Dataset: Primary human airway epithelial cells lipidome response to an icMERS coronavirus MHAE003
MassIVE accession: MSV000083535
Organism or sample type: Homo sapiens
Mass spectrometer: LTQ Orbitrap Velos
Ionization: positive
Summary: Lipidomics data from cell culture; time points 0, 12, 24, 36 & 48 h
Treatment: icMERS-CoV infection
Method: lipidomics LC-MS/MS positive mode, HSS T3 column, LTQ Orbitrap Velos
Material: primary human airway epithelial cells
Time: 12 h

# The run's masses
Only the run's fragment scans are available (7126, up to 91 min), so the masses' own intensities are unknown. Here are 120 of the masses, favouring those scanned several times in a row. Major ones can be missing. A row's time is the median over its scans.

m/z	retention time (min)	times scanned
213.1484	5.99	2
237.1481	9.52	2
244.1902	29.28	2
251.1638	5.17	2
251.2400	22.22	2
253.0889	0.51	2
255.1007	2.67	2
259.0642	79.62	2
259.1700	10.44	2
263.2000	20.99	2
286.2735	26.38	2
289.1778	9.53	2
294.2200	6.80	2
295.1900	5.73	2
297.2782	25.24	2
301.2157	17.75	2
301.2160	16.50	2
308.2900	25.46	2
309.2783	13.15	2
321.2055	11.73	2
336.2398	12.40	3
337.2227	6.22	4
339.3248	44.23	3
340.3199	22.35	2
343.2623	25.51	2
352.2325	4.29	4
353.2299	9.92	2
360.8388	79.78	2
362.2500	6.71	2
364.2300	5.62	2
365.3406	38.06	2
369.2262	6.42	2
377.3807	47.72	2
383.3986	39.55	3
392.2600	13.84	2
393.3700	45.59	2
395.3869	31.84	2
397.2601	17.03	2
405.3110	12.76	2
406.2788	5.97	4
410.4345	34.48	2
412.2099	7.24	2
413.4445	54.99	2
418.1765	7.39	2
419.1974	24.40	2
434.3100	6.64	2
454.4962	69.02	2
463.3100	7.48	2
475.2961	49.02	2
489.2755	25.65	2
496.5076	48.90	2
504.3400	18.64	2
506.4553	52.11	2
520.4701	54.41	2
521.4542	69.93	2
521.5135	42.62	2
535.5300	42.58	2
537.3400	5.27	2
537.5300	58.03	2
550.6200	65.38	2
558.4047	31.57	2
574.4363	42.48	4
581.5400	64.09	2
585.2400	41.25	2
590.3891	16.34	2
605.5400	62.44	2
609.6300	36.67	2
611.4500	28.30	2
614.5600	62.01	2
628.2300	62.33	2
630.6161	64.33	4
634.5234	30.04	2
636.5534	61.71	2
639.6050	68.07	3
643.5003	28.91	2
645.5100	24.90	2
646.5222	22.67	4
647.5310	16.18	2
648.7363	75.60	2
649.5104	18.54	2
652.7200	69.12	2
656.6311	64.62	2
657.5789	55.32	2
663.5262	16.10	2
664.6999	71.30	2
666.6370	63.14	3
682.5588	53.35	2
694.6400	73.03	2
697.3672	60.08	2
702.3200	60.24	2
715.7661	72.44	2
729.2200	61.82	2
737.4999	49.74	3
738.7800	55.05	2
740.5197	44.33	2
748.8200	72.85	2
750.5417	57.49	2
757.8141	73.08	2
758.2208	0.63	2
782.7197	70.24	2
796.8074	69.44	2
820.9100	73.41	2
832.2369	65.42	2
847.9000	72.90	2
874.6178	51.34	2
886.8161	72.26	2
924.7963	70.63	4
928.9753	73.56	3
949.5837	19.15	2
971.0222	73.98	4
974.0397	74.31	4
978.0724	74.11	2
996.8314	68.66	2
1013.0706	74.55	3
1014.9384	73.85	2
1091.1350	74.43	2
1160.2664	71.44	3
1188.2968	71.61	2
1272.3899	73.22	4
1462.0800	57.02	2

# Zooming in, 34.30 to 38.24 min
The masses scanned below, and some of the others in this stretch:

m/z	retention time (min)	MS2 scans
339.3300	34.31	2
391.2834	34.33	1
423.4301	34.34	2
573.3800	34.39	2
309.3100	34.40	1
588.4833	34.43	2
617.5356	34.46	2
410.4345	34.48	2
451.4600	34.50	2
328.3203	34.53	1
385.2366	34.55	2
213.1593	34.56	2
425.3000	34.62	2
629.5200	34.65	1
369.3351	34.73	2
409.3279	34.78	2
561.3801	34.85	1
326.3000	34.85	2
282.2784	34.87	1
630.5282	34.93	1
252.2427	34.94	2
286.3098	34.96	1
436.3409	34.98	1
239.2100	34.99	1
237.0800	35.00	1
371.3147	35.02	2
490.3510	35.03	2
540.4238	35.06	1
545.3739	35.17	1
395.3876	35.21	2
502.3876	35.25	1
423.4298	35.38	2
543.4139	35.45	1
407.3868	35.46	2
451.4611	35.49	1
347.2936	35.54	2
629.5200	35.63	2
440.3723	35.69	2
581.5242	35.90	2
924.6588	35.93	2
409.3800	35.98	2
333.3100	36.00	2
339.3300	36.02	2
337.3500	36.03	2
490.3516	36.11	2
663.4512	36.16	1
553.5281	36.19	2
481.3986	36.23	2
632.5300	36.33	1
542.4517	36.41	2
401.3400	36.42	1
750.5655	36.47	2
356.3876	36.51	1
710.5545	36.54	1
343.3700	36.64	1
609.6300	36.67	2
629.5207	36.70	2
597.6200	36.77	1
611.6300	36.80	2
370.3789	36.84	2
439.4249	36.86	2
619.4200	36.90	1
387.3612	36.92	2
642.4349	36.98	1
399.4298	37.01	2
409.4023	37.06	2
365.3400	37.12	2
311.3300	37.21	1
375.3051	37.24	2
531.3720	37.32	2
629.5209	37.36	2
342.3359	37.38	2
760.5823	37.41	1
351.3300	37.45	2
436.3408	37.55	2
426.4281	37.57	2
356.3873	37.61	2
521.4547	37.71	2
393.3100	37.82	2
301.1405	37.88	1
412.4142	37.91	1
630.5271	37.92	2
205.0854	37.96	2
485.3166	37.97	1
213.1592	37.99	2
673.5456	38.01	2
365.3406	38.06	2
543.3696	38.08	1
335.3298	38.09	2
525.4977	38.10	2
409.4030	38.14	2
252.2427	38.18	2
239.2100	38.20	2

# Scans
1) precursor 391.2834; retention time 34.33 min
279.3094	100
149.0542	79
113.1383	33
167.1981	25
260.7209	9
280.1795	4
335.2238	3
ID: Ion formula probably C24H39O4+. This scan alone may not settle the call. Some main peaks are unassigned, so the spectrum may be mixed.

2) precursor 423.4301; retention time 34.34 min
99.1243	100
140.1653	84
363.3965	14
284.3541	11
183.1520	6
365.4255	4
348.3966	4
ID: Ion formula probably C27H55N2O+. This scan alone may not settle the call. Some main peaks are unassigned, so the spectrum may be mixed.

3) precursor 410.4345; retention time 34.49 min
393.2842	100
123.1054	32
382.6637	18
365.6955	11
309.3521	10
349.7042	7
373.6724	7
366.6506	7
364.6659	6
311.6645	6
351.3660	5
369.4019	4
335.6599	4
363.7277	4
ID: The ion is C27H56NO+. This scan alone may not settle the call. Some main peaks are unassigned, so the spectrum may be mixed.

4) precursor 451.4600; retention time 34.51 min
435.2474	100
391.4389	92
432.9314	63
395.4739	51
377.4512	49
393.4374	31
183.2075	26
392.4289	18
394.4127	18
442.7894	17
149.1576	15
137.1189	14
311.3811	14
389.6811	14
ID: The ion is C29H59N2O+. This scan alone may not settle the call. Some main peaks are unassigned, so the spectrum may be mixed.

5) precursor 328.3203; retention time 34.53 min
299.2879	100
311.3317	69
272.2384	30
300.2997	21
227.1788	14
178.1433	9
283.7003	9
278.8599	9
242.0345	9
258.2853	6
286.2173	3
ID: The ion is C20H42NO2+. Some main peaks are unassigned, so the spectrum may be mixed.

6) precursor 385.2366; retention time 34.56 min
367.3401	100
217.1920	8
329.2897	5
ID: Ion formula probably C24H33O4+. Some main peaks are unassigned, so the spectrum may be mixed.

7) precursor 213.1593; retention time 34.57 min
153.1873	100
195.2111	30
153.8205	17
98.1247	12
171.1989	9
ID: Ion formula probably C11H21N2O2+. This scan alone may not settle the call. Some main peaks are unassigned, so the spectrum may be mixed.

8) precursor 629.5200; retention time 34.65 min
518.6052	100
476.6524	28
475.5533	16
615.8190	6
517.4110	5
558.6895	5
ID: Likely inorganic or metal-containing ion. This scan alone may not settle the call.

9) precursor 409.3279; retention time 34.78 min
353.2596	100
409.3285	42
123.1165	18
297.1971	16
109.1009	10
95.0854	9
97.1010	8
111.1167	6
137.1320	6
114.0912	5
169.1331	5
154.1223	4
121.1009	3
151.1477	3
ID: Low-mass fragments fit 137.1320 C10H17+, 123.1165 C9H15+, 111.1167 C8H15+, 109.1009 C8H13+, 97.1010 C7H13+, 95.0854 C7H11+. No formula scored well. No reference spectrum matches.

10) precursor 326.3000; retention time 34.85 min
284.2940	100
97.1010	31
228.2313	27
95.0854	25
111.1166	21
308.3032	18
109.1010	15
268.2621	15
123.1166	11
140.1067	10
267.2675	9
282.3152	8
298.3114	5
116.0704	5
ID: Low-mass fragments fit 123.1166 C9H15+, 111.1166 C8H15+, 109.1010 C8H13+, 97.1010 C7H13+, 95.0854 C7H11+. No formula scored well. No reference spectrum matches.

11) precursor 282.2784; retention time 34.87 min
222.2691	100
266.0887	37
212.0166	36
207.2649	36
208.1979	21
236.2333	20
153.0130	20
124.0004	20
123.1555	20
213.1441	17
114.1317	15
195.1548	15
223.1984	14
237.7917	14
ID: Ion formula probably C18H36NO+. Some main peaks are unassigned, so the spectrum may be mixed.

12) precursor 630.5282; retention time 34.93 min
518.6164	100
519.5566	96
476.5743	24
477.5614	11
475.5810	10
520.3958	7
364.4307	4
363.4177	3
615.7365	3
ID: Likely inorganic or metal-containing ion.

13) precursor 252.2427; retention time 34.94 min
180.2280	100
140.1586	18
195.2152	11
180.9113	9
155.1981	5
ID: The ion is C15H30N3+. This scan alone may not settle the call. Some main peaks are unassigned, so the spectrum may be mixed.

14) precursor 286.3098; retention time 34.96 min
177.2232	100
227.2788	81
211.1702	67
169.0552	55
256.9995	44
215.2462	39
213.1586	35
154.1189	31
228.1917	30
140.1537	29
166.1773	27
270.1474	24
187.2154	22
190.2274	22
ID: Ion formula probably C18H40NO+. This scan alone may not settle the call. Some main peaks are unassigned, so the spectrum may be mixed.

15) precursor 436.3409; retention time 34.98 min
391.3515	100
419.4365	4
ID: Ion formula probably C26H46NO4+. Some main peaks are unassigned, so the spectrum may be mixed.

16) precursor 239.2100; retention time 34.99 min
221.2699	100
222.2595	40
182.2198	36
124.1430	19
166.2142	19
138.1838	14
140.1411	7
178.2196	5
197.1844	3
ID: Ion formula probably C14H27N2O+. This scan alone may not settle the call. Some main peaks are unassigned, so the spectrum may be mixed.

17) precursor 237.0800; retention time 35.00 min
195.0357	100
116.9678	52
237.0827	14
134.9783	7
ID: Likely inorganic or metal-containing ion.

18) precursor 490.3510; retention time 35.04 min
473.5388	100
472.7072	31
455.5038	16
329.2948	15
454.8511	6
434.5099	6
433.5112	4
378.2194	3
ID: Ion formula probably C29H48NO5+. This scan alone may not settle the call. Some main peaks are unassigned, so the spectrum may be mixed.

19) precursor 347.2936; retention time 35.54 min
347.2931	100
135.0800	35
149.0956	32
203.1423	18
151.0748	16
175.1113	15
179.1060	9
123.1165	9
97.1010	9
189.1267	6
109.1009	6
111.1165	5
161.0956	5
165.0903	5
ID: The ion is C23H39O2+.
Assigned peaks: 347.2931: precursor; 203.1423: C14H19O+; 189.1267: C13H17O+; 179.1060: C11H15O2+; 175.1113: C12H15O+; 165.0903: C10H13O2+; 161.0956: C11H13O+; 151.0748: C9H11O2+; 149.0956: C10H13O+; 135.0800: C9H11O+; 123.1165: C9H15+; 111.1165: C8H15+; 109.1009: C8H13+; 97.1010: C7H13+

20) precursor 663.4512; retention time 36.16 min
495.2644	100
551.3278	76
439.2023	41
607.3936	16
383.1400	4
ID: [M+H]+ of Tris(2,4-di-tert-butylphenyl)phosphate (C42H63O4P); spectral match. CC(C)(C)c1ccc(OP(=O)(Oc2ccc(C(C)(C)C)cc2C(C)(C)C)Oc2ccc(C(C)(C)C)cc2C(C)(C)C)c(C(C)(C)C)c1.
Assigned peaks: 607.3936: C38H56O4P+ (C4H8 lost); 551.3278: C34H48O4P+; 495.2644: C30H40O4P+; 439.2023: C26H32O4P+; 383.1400: C22H24O4P+

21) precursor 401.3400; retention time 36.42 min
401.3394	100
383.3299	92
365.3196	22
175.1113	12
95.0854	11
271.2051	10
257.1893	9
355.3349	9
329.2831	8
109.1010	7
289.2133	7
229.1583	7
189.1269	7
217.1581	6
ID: The ion is C27H45O2+. Class: Steroids and steroid derivatives.
Assigned peaks: 401.3394: precursor; 383.3299: C27H43O+ (H2O lost); 365.3196: C27H41+ (2 H2O lost); 355.3349: C26H43+ (CH2O2 lost); 329.2831: C23H37O+ (C4H8O lost); 271.2051: C19H27O+; 257.1893: C18H25O+; 229.1583: C16H21O+; 217.1581: C15H21O+; 189.1269: C13H17O+; 175.1113: C12H15O+; 109.1010: C8H13+; 95.0854: C7H11+

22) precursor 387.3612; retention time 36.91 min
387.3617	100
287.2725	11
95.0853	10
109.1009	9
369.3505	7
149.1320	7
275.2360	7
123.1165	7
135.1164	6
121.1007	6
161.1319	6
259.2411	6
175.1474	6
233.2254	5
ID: The ion is C27H47O+. Class: Steroids and steroid derivatives.
Assigned peaks: 387.3617: precursor; 369.3505: C27H45+ (H2O lost); 287.2725: C21H35+; 275.2360: C19H31O+; 259.2411: C19H31+; 233.2254: C17H29+; 175.1474: C13H19+; 161.1319: C12H17+; 149.1320: C11H17+; 135.1164: C10H15+; 123.1165: C9H15+; 121.1007: C9H13+; 109.1009: C8H13+; 95.0853: C7H11+

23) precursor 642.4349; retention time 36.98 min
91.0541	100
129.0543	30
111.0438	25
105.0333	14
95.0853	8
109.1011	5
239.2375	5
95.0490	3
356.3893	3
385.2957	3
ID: Likely formula C38H56O7 ([M+NH4]+, ion C38H60NO7+).
Ranked candidates for C38H56O7 [M+NH4]+: CCCCCCCCCCCCCCCCCC(=O)OCC(O)C1OC(c2ccccc2)OC2COC(c3ccccc3)OC21: 6%; CC(C)CCCCCCCCCCCCCCC(=O)OCC(O)C1OC(c2ccccc2)OC2COC(c3ccccc3)OC21: 4%; not listed: 90%
Assigned peaks: 239.2375: C16H31O+; 129.0543: C6H9O3+; 111.0438: C6H7O2+; 109.1011: C8H13+; 105.0333: C7H5O+; 95.0853: C7H11+; 91.0541: C7H7+

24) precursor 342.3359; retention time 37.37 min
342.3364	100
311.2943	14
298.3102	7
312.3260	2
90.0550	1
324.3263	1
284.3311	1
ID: Likely formula C21H43NO2 ([M+H]+, ion C21H44NO2+).
Assigned peaks: 342.3364: precursor; 324.3263: C21H42NO+ (H2O lost); 312.3260: C20H42NO+ (CH2O lost); 311.2943: C20H39O2+ (CH5N lost); 298.3102: C19H40NO+ (C2H4O lost); 284.3311: C19H42N+ (C2H2O2 lost); 90.0550: C3H8NO2+

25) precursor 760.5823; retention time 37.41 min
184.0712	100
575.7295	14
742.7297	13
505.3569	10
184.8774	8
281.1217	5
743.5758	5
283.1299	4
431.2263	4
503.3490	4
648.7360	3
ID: phosphatidylcholine; PC 34:1; C42H82NO8P; [M+H]+. Only the total of carbons and double bonds is known.
Assigned peaks: 283.1299: C11H24O6P+

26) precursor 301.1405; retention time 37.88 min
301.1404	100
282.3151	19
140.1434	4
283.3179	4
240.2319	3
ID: Ion formula probably C16H22NaO4+. This scan alone may not settle the call.

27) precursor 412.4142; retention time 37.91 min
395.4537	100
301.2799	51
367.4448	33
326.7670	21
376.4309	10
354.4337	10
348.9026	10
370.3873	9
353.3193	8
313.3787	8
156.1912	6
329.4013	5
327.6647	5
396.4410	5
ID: Ion formula probably C26H54NO2+. This scan alone may not settle the call. Some main peaks are unassigned, so the spectrum may be mixed.

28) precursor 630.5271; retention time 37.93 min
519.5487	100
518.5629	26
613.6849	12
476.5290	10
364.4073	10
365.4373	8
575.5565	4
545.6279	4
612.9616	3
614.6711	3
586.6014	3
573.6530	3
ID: Likely inorganic or metal-containing ion. This scan alone may not settle the call.

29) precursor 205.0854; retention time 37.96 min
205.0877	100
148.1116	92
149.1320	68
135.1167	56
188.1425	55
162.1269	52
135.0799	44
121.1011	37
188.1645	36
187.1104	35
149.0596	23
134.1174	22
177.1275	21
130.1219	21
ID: Ion formula probably C12H13O3+. This scan alone may not settle the call.

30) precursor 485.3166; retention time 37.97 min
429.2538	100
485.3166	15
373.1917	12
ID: Ion formula probably C30H46O3P+.
Assigned peaks: 485.3166: precursor; 429.2538: C26H38O3P+ (C4H8 lost); 373.1917: C22H30O3P+

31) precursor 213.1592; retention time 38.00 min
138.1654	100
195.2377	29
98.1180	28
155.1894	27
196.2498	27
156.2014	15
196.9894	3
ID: Ion formula probably C11H21N2O2+. Some main peaks are unassigned, so the spectrum may be mixed.

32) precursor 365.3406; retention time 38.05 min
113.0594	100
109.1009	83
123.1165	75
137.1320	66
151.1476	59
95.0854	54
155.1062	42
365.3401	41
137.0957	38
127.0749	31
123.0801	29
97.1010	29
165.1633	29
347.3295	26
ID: The ion is C24H45O2+.
Assigned peaks: 365.3401: precursor; 347.3295: C24H43O+ (H2O lost); 165.1633: C12H21+; 155.1062: C9H15O2+; 151.1476: C11H19+; 137.1320: C10H17+; 137.0957: C9H13O+; 127.0749: C7H11O2+; 123.1165: C9H15+; 123.0801: C8H11O+; 113.0594: C6H9O2+; 109.1009: C8H13+; 97.1010: C7H13+; 95.0854: C7H11+

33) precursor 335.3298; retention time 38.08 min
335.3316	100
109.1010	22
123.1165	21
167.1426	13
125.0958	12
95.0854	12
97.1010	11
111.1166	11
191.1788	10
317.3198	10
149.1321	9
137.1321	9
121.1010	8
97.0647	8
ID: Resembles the [M+H-H2O]+ spectrum of Lactobacillic acid (CCCCCCC1CC1CCCCCCCCCC(=O)O, m/z 279.2682); the precursor differs by +C4H8. That gives C23H43O+. The scaffold is a hypothesis.
Assigned peaks: 335.3316: precursor; 317.3198: C23H41+ (H2O lost); 191.1788: C14H23+; 167.1426: C11H19O+; 149.1321: C11H17+; 137.1321: C10H17+; 125.0958: C8H13O+; 123.1165: C9H15+; 121.1010: C9H13+; 111.1166: C8H15+; 109.1010: C8H13+; 97.1010: C7H13+; 97.0647: C6H9O+; 95.0854: C7H11+

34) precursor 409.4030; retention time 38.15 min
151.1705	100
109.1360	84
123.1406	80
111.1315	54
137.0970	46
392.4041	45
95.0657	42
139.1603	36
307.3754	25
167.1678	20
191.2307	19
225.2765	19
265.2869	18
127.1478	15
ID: The ion is C27H53O2+. This scan alone may not settle the call. Some main peaks are unassigned, so the spectrum may be mixed.

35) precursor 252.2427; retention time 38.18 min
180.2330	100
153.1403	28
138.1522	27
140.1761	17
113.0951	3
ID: The ion is C15H30N3+. This scan alone may not settle the call. Some main peaks are unassigned, so the spectrum may be mixed.

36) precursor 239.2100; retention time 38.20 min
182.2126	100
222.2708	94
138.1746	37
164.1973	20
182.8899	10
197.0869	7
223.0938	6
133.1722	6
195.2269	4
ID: The ion is C14H27N2O+. This scan alone may not settle the call. Some main peaks are unassigned, so the spectrum may be mixed.

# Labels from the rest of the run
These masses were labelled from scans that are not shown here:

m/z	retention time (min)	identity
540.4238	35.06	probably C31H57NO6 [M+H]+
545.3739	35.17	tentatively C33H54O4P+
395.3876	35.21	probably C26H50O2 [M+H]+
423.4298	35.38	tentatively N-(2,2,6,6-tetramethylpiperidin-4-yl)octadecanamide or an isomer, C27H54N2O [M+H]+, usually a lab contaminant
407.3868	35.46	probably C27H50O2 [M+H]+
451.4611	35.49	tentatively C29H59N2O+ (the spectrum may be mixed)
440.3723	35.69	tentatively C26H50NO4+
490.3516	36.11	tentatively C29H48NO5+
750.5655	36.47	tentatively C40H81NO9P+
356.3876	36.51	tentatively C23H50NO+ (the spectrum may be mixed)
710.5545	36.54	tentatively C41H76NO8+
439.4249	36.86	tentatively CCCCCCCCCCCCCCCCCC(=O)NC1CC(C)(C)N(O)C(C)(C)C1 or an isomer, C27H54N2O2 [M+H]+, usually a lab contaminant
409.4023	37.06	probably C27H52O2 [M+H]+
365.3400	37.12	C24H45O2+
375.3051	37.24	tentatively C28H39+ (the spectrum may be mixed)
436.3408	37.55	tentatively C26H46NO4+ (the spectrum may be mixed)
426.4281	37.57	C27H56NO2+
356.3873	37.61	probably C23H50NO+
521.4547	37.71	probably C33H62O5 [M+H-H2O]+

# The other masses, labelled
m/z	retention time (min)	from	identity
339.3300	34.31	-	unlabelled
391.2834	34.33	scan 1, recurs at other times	tentatively C24H39O4+ (the spectrum may be mixed) (perhaps background, or a peak's tail)
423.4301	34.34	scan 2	tentatively C27H55N2O+ (the spectrum may be mixed)
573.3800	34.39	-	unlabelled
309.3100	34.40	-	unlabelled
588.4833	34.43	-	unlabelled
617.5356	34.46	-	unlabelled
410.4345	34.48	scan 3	probably C27H56NO+ (the spectrum may be mixed)
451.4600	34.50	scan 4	probably C29H59N2O+ (the spectrum may be mixed)
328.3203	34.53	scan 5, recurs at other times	probably C20H42NO2+ (the spectrum may be mixed) (perhaps background, or a peak's tail)
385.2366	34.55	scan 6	tentatively C24H33O4+ (the spectrum may be mixed)
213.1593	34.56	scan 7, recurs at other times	tentatively C11H21N2O2+ (the spectrum may be mixed) (perhaps background, or a peak's tail)
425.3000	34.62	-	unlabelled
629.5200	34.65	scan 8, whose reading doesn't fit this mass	unlabelled
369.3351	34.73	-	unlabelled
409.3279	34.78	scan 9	unlabelled
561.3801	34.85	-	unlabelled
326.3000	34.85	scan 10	unlabelled
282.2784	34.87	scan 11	tentatively C18H36NO+ (the spectrum may be mixed)
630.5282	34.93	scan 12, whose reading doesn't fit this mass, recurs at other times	unlabelled (perhaps background, or a peak's tail)
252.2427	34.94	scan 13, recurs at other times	probably C15H30N3+ (the spectrum may be mixed) (perhaps background, or a peak's tail)
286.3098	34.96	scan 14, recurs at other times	tentatively C18H40NO+ (the spectrum may be mixed) (perhaps background, or a peak's tail)
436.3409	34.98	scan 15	tentatively C26H46NO4+ (the spectrum may be mixed)
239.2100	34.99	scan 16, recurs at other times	tentatively C14H27N2O+ (the spectrum may be mixed) (perhaps background, or a peak's tail)
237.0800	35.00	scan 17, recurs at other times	probably an inorganic or metal-containing ion (perhaps background, or a peak's tail)
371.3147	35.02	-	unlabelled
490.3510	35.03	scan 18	tentatively C29H48NO5+ (the spectrum may be mixed)
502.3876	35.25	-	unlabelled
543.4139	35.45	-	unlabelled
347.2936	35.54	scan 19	C23H39O2+
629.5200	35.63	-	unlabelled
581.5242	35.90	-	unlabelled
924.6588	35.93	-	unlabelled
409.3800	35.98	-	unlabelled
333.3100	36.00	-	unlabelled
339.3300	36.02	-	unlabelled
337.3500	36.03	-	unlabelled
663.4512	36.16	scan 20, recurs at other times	putatively Tris(2,4-di-tert-butylphenyl)phosphate, C42H63O4P [M+H]+, usually a lab contaminant (perhaps background, or a peak's tail)
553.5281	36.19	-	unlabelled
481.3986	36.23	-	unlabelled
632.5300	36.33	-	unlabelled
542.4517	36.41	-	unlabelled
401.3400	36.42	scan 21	C27H45O2+
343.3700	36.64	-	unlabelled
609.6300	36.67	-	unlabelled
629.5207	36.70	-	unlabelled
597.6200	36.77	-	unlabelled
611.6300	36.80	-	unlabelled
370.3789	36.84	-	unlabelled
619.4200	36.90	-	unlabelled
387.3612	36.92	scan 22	C27H47O+
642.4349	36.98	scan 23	probably C38H56O7 [M+NH4]+
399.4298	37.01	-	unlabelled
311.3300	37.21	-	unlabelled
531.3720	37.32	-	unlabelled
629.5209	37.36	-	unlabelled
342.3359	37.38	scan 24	probably C21H43NO2 [M+H]+
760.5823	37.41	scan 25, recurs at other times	PC 34:1, C42H82NO8P [M+H]+ (perhaps background, or a peak's tail)
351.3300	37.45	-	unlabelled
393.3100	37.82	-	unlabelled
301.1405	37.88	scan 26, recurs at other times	tentatively C16H22NaO4+ (perhaps background, or a peak's tail)
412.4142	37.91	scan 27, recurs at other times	tentatively C26H54NO2+ (the spectrum may be mixed) (perhaps background, or a peak's tail)
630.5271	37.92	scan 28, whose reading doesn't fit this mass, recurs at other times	unlabelled (perhaps background, or a peak's tail)
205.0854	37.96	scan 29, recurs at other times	tentatively C12H13O3+ (perhaps background, or a peak's tail)
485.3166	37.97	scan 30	tentatively C30H46O3P+
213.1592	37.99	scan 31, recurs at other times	tentatively C11H21N2O2+ (the spectrum may be mixed) (perhaps background, or a peak's tail)
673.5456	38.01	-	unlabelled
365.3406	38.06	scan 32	C24H45O2+
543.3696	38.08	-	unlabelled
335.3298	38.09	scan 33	C23H43O+
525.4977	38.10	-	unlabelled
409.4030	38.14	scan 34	probably C27H53O2+ (the spectrum may be mixed)
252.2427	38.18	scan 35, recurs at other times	probably C15H30N3+ (the spectrum may be mixed) (perhaps background, or a peak's tail)
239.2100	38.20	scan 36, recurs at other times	probably C14H27N2O+ (the spectrum may be mixed) (perhaps background, or a peak's tail)